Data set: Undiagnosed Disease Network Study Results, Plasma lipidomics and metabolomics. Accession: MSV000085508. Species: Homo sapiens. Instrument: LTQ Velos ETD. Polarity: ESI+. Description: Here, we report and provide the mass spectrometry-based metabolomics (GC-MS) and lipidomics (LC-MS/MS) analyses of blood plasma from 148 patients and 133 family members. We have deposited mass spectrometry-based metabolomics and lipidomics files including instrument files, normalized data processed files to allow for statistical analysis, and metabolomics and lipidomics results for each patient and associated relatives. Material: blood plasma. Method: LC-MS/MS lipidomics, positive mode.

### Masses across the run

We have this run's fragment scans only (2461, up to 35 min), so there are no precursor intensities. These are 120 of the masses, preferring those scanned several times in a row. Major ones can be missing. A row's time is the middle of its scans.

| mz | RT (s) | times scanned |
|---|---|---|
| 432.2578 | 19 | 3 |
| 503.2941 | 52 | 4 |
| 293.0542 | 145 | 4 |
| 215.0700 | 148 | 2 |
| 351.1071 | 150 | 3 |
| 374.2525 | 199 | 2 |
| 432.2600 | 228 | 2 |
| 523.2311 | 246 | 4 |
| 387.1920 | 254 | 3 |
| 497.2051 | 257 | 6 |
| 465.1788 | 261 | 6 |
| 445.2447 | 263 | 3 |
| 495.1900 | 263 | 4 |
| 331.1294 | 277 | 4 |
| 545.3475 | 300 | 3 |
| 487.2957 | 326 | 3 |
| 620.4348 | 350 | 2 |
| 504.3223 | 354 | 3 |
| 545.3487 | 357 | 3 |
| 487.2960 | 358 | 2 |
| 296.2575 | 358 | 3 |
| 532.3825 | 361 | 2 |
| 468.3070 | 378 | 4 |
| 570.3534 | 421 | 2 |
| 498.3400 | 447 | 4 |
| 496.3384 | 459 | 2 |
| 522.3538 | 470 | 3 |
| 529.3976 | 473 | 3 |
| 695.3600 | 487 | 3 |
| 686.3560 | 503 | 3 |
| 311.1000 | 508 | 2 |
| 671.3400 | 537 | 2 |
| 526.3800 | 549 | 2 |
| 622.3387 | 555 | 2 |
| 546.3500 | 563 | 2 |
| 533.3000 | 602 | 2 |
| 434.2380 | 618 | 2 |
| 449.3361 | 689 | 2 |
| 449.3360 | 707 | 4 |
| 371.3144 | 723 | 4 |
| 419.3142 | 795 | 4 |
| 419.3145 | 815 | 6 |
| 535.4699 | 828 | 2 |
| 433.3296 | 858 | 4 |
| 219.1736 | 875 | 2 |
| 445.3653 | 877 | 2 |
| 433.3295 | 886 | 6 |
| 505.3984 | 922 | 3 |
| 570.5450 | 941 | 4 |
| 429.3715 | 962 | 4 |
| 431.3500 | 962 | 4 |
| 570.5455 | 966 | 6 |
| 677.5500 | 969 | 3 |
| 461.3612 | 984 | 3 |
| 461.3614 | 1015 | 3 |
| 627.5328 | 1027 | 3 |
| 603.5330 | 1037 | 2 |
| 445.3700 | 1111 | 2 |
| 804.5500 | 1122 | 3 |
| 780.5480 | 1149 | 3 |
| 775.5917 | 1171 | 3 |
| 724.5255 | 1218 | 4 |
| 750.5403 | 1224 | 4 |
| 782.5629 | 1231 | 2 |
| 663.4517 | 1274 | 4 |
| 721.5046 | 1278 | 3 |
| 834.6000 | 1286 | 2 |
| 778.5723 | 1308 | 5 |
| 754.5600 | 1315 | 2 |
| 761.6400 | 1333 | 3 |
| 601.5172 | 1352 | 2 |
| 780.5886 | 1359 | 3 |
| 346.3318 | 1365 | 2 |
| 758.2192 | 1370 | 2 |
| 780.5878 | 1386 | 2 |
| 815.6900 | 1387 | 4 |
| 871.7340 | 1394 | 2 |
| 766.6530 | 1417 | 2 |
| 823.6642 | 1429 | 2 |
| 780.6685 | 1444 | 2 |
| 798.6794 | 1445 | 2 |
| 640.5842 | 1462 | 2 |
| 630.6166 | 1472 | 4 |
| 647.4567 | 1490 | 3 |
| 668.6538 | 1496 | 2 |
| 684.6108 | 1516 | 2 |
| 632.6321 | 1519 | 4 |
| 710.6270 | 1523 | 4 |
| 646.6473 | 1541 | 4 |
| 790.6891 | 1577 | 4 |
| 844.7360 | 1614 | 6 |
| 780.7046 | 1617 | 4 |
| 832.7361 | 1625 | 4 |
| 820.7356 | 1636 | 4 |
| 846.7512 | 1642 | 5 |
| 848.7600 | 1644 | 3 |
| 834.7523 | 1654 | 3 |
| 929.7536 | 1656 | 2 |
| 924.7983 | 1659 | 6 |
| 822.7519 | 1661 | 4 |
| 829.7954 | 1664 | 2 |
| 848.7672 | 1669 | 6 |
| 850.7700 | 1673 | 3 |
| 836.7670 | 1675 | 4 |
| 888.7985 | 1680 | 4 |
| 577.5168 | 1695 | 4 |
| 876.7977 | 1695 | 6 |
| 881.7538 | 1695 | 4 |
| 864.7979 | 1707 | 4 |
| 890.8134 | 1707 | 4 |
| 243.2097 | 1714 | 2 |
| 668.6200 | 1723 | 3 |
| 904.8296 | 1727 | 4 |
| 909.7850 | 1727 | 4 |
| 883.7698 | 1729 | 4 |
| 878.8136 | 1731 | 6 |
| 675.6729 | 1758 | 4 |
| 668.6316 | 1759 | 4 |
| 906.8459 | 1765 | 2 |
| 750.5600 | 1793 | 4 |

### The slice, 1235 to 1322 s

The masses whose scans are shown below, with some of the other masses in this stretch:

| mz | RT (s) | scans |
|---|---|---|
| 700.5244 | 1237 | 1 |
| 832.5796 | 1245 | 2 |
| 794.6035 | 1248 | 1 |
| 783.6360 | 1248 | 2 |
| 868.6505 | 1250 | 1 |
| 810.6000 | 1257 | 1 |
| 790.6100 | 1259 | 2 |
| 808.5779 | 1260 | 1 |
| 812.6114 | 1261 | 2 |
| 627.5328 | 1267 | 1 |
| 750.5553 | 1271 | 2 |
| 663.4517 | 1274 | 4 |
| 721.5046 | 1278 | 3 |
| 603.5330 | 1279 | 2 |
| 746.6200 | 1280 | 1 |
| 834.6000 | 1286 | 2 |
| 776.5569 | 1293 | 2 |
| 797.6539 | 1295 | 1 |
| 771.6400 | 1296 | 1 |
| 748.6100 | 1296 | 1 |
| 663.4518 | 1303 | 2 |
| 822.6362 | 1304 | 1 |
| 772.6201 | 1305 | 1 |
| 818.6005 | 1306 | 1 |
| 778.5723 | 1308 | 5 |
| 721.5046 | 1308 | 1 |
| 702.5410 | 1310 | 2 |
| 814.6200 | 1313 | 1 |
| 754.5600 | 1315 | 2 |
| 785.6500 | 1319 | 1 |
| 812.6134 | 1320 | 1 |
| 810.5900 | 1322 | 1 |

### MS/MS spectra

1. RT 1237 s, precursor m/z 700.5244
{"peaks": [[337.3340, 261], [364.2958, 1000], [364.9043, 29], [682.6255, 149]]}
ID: Tentative composition C39H75NO7P+. (p = 0.83). Likely class: Glycerophospholipids. This scan alone may not settle the call.
Peak assignments: 364.2958 = C19H43NO3P+

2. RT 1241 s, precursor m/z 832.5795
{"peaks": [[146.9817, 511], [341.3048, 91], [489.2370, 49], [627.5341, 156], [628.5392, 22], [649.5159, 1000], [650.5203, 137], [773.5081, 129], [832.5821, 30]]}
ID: A weak lead: PC 38:4, C46H84NO8P, [M+Na]+. (p = 0.50).
Peak assignments: 146.9817 = C2H5NaO4P+; 341.3048 = C21H41O3+; 489.2370 = C25H39NaO6P+; 627.5341 = C41H71O4+; 773.5081 = C43H75NaO8P+ (loss of C3H9N); 832.5821 = C46H84NNaO8P+ (precursor)

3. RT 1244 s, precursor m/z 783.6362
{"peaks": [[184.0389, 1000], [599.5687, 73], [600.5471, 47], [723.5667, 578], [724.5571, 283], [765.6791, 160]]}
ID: Likely the lipid SM 40:3;O2 (C45H87N2O6P, [M+H]+). This scan alone may not settle the call. (p = 0.75).
Peak assignments: 184.0389 = C11H6NO2+; 723.5667 = C43H80O6P+ (loss of C2H8N2)

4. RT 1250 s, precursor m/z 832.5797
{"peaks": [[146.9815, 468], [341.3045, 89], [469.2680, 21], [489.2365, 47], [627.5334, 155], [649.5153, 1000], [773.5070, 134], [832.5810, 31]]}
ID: A weak lead: PC 38:4, C46H84NO8P, [M+Na]+. (p = 0.50).
Peak assignments: 146.9815 = C2H5NaO4P+; 341.3045 = C21H41O3+; 489.2365 = C25H39NaO6P+; 627.5334 = C41H71O4+; 773.5070 = C43H75NaO8P+ (loss of C3H9N); 832.5810 = C46H84NNaO8P+ (precursor)

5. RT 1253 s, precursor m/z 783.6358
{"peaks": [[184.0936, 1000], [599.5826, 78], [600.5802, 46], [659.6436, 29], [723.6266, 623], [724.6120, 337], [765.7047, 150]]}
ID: Tentative composition C45H88N2O6P+. This scan alone may not settle the call.

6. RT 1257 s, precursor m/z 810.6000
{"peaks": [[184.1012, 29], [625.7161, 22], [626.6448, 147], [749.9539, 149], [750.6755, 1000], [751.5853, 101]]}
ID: Tentative composition C46H85NO8P+. This scan alone may not settle the call. Much of the strong signal is not assigned to this ion.

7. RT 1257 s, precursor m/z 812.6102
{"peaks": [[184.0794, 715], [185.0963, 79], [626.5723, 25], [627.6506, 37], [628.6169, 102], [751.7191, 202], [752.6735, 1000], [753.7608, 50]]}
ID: Tentative composition C46H87NO8P+. This scan alone may not settle the call. Much of the strong signal is not assigned to this ion.

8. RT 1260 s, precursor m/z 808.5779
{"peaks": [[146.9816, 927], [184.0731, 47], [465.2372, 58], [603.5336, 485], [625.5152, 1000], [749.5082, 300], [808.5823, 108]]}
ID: Tentative composition C44H84NNaO8P+. (p = 0.64). Likely class: Glycerophospholipids.
Peak assignments: 146.9816 = C2H5NaO4P+; 465.2372 = C23H39NaO6P+; 603.5336 = C39H71O4+; 749.5082 = C41H75NaO8P+ (loss of C3H9N); 808.5823 = C44H84NNaO8P+ (precursor)

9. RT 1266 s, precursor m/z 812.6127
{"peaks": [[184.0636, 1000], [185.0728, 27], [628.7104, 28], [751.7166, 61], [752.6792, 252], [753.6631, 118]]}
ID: Tentative composition C46H87NO8P+. This scan alone may not settle the call. (p = 0.83)

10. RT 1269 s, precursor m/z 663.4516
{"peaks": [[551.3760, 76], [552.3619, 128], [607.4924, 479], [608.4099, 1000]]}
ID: Ion formula C42H64O4P+; adduct and structure open. This scan alone may not settle the call.

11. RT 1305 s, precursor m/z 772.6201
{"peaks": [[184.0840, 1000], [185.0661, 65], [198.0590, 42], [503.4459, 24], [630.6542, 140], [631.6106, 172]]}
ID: Tentative composition C44H87NO7P+. This scan alone may not settle the call. Much of the strong signal is not assigned to this ion.

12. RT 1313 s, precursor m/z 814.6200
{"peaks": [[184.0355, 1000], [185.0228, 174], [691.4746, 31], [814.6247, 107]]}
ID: Tentative composition C46H87NO8P+. The selected precursor is its M+2 isotope peak. (p = 0.52)

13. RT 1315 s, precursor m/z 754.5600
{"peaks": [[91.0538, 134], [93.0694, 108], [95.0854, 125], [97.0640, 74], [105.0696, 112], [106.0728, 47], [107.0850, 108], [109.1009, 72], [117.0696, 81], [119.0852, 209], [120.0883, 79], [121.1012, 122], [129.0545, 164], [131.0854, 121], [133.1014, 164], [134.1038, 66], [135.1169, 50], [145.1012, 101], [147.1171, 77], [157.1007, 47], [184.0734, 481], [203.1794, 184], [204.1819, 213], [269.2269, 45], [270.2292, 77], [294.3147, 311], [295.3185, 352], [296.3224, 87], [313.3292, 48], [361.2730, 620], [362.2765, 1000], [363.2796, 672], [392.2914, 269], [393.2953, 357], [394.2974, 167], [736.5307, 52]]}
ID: Fragments with one fitting formula: 145.1012 C11H13+, 135.1169 C10H15+, 131.0854 C10H11+, 129.0545 C6H9O3+, 121.1012 C9H13+, 119.0852 C9H11+, 117.0696 C9H9+, 109.1009 C8H13+, 107.0850 C8H11+, 105.0696 C8H9+, 95.0854 C7H11+, 93.0694 C7H9+, 91.0538 C7H7+.

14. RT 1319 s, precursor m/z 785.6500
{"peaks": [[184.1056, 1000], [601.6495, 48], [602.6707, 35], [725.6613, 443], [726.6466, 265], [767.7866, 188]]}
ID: Tentative composition C45H90N2O6P+. This scan alone may not settle the call. Much of the strong signal is not assigned to this ion.

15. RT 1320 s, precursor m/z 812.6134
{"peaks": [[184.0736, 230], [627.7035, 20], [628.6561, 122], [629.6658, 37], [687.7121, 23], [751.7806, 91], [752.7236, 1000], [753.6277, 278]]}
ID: Tentative composition C46H87NO8P+. Much of the strong signal is not assigned to this ion.

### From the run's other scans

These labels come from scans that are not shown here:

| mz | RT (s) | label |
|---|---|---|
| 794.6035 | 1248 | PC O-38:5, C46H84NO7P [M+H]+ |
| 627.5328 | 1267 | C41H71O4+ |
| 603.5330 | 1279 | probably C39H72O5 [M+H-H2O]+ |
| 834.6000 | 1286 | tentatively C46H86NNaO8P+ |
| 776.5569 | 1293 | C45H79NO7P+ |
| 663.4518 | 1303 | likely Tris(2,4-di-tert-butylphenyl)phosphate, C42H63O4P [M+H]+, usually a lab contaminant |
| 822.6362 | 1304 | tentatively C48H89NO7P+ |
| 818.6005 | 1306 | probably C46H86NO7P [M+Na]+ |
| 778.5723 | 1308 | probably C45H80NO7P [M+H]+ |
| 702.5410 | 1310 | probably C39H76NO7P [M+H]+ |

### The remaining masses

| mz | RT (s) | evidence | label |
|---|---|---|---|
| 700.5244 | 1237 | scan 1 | tentatively C39H75NO7P+ |
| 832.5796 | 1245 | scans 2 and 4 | tentatively PC 38:4, C46H84NO8P [M+Na]+ |
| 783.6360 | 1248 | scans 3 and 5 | likely SM 40:3;O2, C45H87N2O6P [M+H]+ |
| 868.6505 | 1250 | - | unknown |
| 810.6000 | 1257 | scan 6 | tentatively C46H85NO8P+ (the spectrum may be mixed) |
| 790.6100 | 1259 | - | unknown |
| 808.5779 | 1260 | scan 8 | tentatively C44H84NNaO8P+ |
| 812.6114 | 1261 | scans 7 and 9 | tentatively C46H87NO8P+ (the spectrum may be mixed) |
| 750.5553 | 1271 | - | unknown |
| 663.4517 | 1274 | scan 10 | probably C42H64O4P+ |
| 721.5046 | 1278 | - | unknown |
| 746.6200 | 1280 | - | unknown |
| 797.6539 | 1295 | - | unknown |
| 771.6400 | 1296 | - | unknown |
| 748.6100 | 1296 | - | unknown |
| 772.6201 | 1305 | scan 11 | tentatively C44H87NO7P+ (the spectrum may be mixed) |
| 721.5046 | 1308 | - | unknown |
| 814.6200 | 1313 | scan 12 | perhaps an isotope peak of C46H87NO8P+ |
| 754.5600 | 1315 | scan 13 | unknown |
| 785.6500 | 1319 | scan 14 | tentatively C45H90N2O6P+ (the spectrum may be mixed) |
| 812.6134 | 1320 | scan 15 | tentatively C46H87NO8P+ (the spectrum may be mixed) |
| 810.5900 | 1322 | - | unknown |